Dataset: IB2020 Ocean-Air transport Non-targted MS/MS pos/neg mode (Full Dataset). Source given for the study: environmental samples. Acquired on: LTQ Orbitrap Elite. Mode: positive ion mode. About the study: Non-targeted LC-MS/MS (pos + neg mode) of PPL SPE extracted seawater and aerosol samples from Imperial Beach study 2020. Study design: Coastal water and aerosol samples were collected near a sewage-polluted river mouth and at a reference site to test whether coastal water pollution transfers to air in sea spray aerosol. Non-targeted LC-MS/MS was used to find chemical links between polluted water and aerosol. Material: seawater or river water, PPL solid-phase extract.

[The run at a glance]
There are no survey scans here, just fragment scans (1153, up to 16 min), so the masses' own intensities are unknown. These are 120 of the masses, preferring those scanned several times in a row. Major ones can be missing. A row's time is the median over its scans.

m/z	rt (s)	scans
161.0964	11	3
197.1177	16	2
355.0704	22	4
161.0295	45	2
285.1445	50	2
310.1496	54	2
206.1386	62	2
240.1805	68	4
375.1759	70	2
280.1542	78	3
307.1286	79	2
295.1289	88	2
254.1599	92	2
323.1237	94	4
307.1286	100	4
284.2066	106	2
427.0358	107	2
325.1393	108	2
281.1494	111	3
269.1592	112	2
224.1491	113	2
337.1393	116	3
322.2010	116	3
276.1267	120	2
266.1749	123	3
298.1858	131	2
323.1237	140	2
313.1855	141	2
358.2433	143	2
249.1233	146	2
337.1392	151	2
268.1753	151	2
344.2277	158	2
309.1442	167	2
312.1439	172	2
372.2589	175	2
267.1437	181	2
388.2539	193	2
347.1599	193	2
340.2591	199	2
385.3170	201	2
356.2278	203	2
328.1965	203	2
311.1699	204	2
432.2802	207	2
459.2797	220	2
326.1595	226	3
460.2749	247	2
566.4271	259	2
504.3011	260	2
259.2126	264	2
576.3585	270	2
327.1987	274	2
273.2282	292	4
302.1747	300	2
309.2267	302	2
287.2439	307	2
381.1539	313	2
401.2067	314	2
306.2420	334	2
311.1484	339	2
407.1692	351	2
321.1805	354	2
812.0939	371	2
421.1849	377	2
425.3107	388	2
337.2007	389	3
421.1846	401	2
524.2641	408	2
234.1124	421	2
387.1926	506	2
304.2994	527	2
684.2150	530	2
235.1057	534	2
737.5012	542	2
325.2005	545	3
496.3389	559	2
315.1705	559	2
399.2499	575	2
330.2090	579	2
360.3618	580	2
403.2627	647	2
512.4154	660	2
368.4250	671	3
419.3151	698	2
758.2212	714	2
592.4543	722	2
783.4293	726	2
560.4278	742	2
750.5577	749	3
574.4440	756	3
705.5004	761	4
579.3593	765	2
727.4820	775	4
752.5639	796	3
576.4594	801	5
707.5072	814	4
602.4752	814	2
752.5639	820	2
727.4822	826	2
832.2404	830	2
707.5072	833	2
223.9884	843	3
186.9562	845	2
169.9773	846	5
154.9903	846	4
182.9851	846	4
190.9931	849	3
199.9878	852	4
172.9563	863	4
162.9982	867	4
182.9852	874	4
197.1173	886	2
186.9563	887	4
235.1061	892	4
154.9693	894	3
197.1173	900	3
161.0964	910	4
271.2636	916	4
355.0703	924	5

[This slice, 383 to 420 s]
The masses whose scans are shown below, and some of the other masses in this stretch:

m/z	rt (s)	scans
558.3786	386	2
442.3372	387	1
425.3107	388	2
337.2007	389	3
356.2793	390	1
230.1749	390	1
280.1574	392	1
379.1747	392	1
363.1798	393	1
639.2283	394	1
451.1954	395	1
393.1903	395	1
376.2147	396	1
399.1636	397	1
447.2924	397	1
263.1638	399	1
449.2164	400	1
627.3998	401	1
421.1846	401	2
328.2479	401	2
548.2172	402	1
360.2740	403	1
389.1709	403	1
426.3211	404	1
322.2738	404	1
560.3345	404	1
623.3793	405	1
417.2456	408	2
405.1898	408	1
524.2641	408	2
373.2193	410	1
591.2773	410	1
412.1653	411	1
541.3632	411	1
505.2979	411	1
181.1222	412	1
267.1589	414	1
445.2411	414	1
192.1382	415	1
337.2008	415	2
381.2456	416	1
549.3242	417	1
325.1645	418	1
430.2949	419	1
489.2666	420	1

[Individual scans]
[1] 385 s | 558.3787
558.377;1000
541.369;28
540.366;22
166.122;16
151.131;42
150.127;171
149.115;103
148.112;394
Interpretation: Tentative composition C33H52NO6+. Another ion of the same compound would help confirm this. Confidence 0.56.
Peaks:
  558.377 C33H52NO6+ (precursor)
  540.366 C33H50NO5+ (H2O lost)
  166.122 C10H16NO+
  150.127 C10H16N+
  148.112 C10H14N+

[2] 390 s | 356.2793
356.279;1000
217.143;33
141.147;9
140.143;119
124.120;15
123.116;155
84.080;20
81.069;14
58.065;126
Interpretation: The ion is C20H38NO4+. Confidence 1.00.
Peaks:
  356.279 C20H38NO4+ (precursor)
  217.143 C11H21O4+
  140.143 C9H18N+
  123.116 C9H15+
  84.080 C5H10N+
  81.069 C6H9+
  58.065 C3H8N+

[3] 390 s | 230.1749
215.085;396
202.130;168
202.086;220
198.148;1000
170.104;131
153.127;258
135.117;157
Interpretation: The ion is C12H24NO3+. Confidence 0.99.
Peaks:
  198.148 C11H20NO2+ (CH4O lost)
  153.127 C10H17O+ (C2H7NO2 lost)
  135.117 C10H15+

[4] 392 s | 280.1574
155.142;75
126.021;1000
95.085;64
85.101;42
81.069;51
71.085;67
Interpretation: C12H26NO4S+; most likely C12H25NO4S as [M+H]+. No structure assigned. Confidence 0.98.
Peaks:
  155.142 C10H19O+
  126.021 C2H8NO3S+
  95.085 C7H11+
  85.101 C6H13+
  81.069 C6H9+
  71.085 C5H11+

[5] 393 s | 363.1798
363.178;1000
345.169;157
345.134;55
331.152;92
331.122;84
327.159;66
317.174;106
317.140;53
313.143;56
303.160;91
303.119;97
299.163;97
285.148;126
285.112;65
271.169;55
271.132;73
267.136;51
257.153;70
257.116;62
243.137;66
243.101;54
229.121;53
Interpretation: C20H27O6+; most likely C20H26O6 as [M+H]+. No structure assigned. Confidence 0.91.
Peaks:
  363.178 C20H27O6+ (precursor)
  345.169 C20H25O5+ (H2O lost)
  331.152 C19H23O5+ (CH4O lost)
  317.174 C19H25O4+ (CH2O2 lost)
  299.163 C19H23O3+ (CH2O2 + H2O lost)
  285.148 C18H21O3+ (C2H6O3 lost)
  271.169 C18H23O2+ (C2H4O4 lost)
  271.132 C17H19O3+ (C3H8O3 lost)
  267.136 C18H19O2+
  257.153 C17H21O2+
  257.116 C16H17O3+
  243.137 C16H19O2+
  243.101 C15H15O3+
  229.121 C15H17O2+

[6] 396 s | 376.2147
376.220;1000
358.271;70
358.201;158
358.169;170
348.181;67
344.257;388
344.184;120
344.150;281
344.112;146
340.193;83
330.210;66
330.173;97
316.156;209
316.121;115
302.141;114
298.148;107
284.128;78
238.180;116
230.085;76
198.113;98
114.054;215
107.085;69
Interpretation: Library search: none. No formula scored well. Neutral losses: C2H4 to 348.181, 2 H2O to 340.193, C2H6O to 330.173. By mass alone: 114.054 C5H8NO2+, 107.085 C8H11+.

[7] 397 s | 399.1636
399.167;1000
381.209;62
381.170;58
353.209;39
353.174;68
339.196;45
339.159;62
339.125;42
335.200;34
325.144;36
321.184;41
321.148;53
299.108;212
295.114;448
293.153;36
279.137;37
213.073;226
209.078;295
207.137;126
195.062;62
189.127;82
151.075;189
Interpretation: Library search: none. No formula scored well. By mass alone: 151.075 C9H11O2+.

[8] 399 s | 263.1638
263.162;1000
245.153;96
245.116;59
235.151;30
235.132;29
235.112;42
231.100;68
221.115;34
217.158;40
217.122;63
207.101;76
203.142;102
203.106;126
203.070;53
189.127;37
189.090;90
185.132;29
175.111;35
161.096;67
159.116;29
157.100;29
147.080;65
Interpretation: The ion is C16H23O3+. Confidence 1.00.
Peaks:
  263.162 C16H23O3+ (precursor)
  245.153 C16H21O2+ (H2O lost)
  235.132 C14H19O3+ (C2H4 lost)
  217.158 C15H21O+ (CH2O2 lost)
  217.122 C14H17O2+ (C2H6O lost)
  207.101 C12H15O3+ (C4H8 lost)
  203.142 C14H19O+ (C2H4O2 lost)
  203.106 C13H15O2+ (C3H8O lost)
  189.127 C13H17O+ (C3H6O2 lost)
  189.090 C12H13O2+ (C4H10O lost)
  185.132 C14H17+ (C2H6O3 lost)
  175.111 C12H15O+ (C4H8O2 lost)
  161.096 C11H13O+
  159.116 C12H15+
  157.100 C12H13+
  147.080 C10H11O+

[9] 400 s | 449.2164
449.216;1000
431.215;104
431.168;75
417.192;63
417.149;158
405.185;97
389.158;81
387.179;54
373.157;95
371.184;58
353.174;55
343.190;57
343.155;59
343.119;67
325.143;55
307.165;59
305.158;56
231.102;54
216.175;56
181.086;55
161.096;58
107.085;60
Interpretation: Tentative composition C24H33O8+.

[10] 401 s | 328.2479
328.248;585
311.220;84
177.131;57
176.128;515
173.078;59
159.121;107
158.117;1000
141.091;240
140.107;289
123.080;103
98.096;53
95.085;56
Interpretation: [M+H]+ of C18H33NO4; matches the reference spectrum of CC(C)CC1NC(=O)CCCCCCCC(C)OC(=O)CC1O.
Peaks:
  328.248 C18H34NO4+ (precursor)
  176.128 C8H18NO3+
  158.117 C8H16NO2+
  140.107 C8H14NO+
  123.080 C8H11O+

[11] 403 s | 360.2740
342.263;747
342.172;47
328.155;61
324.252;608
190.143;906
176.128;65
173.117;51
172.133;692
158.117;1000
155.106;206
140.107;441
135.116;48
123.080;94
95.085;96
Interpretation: C19H38NO5+; most likely C19H37NO5 as [M+H]+. No structure assigned. Confidence 0.98.
Peaks:
  342.263 C19H36NO4+ (H2O lost)
  324.252 C19H34NO3+ (2 H2O lost)
  190.143 C9H20NO3+
  176.128 C8H18NO3+
  173.117 C9H17O3+
  172.133 C9H18NO2+
  158.117 C8H16NO2+
  155.106 C9H15O2+
  140.107 C8H14NO+
  135.116 C10H15+
  123.080 C8H11O+
  95.085 C7H11+

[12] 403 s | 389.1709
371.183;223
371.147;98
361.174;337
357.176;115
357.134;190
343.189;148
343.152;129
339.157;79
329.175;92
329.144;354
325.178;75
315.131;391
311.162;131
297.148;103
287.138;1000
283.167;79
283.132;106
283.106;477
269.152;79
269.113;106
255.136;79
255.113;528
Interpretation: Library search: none. No formula scored well. Neutral losses: CO to 361.174.

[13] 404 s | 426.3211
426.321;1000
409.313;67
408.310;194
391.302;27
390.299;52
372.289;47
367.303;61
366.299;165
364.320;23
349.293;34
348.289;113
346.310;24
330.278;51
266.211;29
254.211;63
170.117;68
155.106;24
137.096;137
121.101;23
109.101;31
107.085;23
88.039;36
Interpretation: C24H44NO5+; most likely C24H43NO5 as [M+H]+. No structure assigned. Confidence 0.75.
Peaks:
  426.321 C24H44NO5+ (precursor)
  408.310 C24H42NO4+ (H2O lost)
  390.299 C24H40NO3+ (2 H2O lost)
  372.289 C24H38NO2+ (3 H2O lost)
  366.299 C22H40NO3+ (C2H4O2 lost)
  364.320 C23H42NO2+ (CH2O3 lost)
  348.289 C22H38NO2+ (C2H6O3 lost)
  346.310 C23H40NO+ (CH4O4 lost)
  330.278 C22H36NO+
  254.211 C15H28NO2+
  170.117 C9H16NO2+
  155.106 C9H15O2+
  137.096 C9H13O+
  121.101 C9H13+
  109.101 C8H13+
  107.085 C8H11+
  88.039 C3H6NO2+

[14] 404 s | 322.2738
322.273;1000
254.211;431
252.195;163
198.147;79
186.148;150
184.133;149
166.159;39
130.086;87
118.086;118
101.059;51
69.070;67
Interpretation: C20H36NO2+; most likely C20H35NO2 as [M+H]+. No structure assigned. Confidence 0.87.
Peaks:
  322.273 C20H36NO2+ (precursor)
  254.211 C15H28NO2+ (C5H8 lost)
  252.195 C15H26NO2+ (C5H10 lost)
  198.147 C11H20NO2+
  186.148 C10H20NO2+
  184.133 C10H18NO2+
  166.159 C11H20N+
  130.086 C6H12NO2+
  118.086 C5H12NO2+
  101.059 C5H9O2+
  69.070 C5H9+

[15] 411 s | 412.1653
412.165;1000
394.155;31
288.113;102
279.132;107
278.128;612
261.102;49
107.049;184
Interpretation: Putatively Coelenteramide (C25H21N3O3, [M+H]+): OC(Cc1ccc(O)cc1)=Nc1ncc(-c2ccc(O)cc2)nc1Cc1ccccc1.
Peaks:
  412.165 C25H22N3O3+ (precursor)
  394.155 C25H20N3O2+ (H2O lost)
  288.113 C18H14N3O+
  278.128 C17H16N3O+
  261.102 C17H13N2O+ (*c1ncc(-c2ccc(O)cc2)nc1Cc1ccccc1)
  107.049 C7H7O+ hydroxybenzyl

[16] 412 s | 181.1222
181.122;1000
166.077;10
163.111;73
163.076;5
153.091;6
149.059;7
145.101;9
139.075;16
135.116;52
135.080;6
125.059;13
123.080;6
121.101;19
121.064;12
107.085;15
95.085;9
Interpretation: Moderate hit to Dihydroactinidiolide, CC1(C)CCCC2(C)OC(=O)C=C12; C11H16O2 as [M+H]+. The formula is firmer than the structure.
Peaks:
  181.122 C11H17O2+ (precursor)
  163.111 C11H15O+ (H2O lost)
  145.101 C11H13+ (2 H2O lost)
  139.075 C8H11O2+ (C3H6 lost)
  135.116 C10H15+ (CH2O2 lost)
  125.059 C7H9O2+ (C4H8 lost)
  123.080 C8H11O+ (C3H6O lost)
  121.101 C9H13+ (C2H4O2 lost)
  107.085 C8H11+ (C3H6O2 lost)
  95.085 C7H11+ (C4H6O2 lost)

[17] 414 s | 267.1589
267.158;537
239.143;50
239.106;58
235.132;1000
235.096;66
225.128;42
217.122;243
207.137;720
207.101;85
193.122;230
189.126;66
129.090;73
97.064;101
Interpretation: The ion is C15H23O4+. Confidence 1.00.
Peaks:
  267.158 C15H23O4+ (precursor)
  235.132 C14H19O3+ (CH4O lost)
  217.122 C14H17O2+
  207.137 C13H19O2+ (C2H4O2 lost)
  207.101 C12H15O3+ (C3H8O lost)
  193.122 C12H17O2+ (C3H6O2 lost)
  189.126 C13H17O+ (C2H6O3 lost)
  129.090 C7H13O2+
  97.064 C6H9O+

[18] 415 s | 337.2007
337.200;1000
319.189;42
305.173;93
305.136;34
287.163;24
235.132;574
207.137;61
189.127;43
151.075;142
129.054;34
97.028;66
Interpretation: The ion is C19H29O5+. Confidence 1.00.
Peaks:
  337.200 C19H29O5+ (precursor)
  319.189 C19H27O4+ (H2O lost)
  305.173 C18H25O4+ (CH4O lost)
  287.163 C18H23O3+
  235.132 C14H19O3+
  207.137 C13H19O2+
  189.127 C13H17O+
  151.075 C9H11O2+
  129.054 C6H9O3+
  97.028 C5H5O2+

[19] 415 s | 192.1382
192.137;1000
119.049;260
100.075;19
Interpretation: The ion is C12H18NO+. Confidence 1.00.
Peaks:
  192.137 C12H18NO+ (precursor)
  119.049 C8H7O+ (C4H11N lost)
  100.075 C5H10NO+ (C7H8 lost)

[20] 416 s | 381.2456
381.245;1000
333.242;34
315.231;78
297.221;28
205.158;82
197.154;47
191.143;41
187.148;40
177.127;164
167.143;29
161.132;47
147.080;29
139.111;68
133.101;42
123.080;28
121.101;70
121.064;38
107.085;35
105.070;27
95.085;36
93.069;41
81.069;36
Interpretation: Formula only (level 4): ion C22H37O3S+; adduct uncertain.
Peaks:
  381.245 C22H37O3S+ (precursor)
  333.242 C21H33O3+ (CH4S lost)
  315.231 C21H31O2+
  297.221 C21H29O+
  205.158 C14H21O+
  191.143 C13H19O+
  187.148 C14H19+
  177.127 C12H17O+
  167.143 C11H19O+
  161.132 C12H17+
  147.080 C10H11O+
  139.111 C9H15O+
  133.101 C10H13+
  123.080 C8H11O+
  121.101 C9H13+
  121.064 C8H9O+
  107.085 C8H11+
  105.070 C8H9+
  95.085 C7H11+
  93.069 C7H9+
  81.069 C6H9+

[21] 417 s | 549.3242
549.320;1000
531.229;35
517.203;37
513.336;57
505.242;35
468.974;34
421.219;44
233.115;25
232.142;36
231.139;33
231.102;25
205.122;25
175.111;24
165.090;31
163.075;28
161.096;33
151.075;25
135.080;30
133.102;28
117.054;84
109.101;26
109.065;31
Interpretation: C25H50NaO11+; most likely C25H50O11 as [M+Na]+. No structure assigned. Another ion of the same compound would help confirm this. Confidence 0.93.
Peaks:
  549.320 C25H50NaO11+ (precursor)
  233.115 C14H17O3+
  231.102 C14H15O3+
  205.122 C13H17O2+
  175.111 C12H15O+
  165.090 C10H13O2+
  163.075 C10H11O2+
  161.096 C11H13O+
  151.075 C9H11O2+
  135.080 C9H11O+
  133.102 C10H13+
  117.054 C5H9O3+
  109.101 C8H13+
  109.065 C7H9O+

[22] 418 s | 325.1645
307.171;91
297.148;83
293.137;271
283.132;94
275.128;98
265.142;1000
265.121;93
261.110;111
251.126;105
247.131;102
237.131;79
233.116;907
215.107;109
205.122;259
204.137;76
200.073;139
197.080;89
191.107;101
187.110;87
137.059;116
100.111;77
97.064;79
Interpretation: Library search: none. Tentative formulas, best first: C17H25O6+, score 0.65. The first would be C17H24O6 as [M+H]+. If C17H25O6+: assigned product ions: 293.137 C16H21O5+, 275.128 C16H19O4+, 265.142 C15H21O4+, 251.126 C14H19O4+, 247.131 C15H19O3+, 233.116 C14H17O3+, 215.107 C14H15O2+, 205.122 C13H17O2+, 197.080 C10H13O4+, 191.107 C12H15O2+, 187.110 C13H15O+, 137.059 C8H9O2+, 97.064 C6H9O+. Neutral losses: CH4O to 293.137, C2H4O2 to 265.142.

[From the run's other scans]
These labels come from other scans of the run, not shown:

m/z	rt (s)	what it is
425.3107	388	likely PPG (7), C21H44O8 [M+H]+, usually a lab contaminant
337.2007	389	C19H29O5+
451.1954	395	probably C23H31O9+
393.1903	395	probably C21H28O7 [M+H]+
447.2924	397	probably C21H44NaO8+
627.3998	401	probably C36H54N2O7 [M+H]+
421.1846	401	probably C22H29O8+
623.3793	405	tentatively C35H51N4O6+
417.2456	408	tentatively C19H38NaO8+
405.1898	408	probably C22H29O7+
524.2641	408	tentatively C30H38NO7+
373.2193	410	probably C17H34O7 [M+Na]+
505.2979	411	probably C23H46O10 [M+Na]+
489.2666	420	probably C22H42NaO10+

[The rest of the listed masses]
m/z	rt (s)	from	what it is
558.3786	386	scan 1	tentatively C33H52NO6+
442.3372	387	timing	probably [M+NH4]+ of the molecule that gives 425.3107 (likely PPG (7)), usually a lab contaminant
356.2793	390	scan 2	C20H38NO4+
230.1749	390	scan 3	C12H24NO3+
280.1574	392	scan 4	probably C12H25NO4S [M+H]+
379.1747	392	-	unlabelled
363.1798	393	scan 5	probably C20H26O6 [M+H]+
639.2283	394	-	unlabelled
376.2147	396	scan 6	unlabelled
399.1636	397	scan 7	unlabelled
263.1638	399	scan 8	C16H23O3+
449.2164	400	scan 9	tentatively C24H33O8+
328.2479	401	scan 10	putatively CC(C)CC1NC(=O)CCCCCCCC(C)OC(=O)CC1O, C18H33NO4 [M+H]+
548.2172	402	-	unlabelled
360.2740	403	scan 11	probably C19H37NO5 [M+H]+
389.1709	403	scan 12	unlabelled
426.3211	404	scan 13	probably C24H43NO5 [M+H]+
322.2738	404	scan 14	probably C20H35NO2 [M+H]+
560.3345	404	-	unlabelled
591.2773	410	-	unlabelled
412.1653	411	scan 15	putatively Coelenteramide, C25H21N3O3 [M+H]+
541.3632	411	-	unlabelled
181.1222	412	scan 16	tentatively Dihydroactinidiolide or an isomer, C11H16O2 [M+H]+
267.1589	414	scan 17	C15H23O4+
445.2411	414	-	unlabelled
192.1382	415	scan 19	C12H18NO+
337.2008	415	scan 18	C19H29O5+
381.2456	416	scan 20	C22H37O3S+
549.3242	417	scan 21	probably C25H50O11 [M+Na]+
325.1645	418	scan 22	unlabelled
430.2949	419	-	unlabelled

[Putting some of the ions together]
- At 388 s, 2 masses probably come from one molecule, likely PPG (7) (C21H44O8), usually a lab contaminant: 425.3107 [M+H]+ and 442.3372 [M+NH4]+.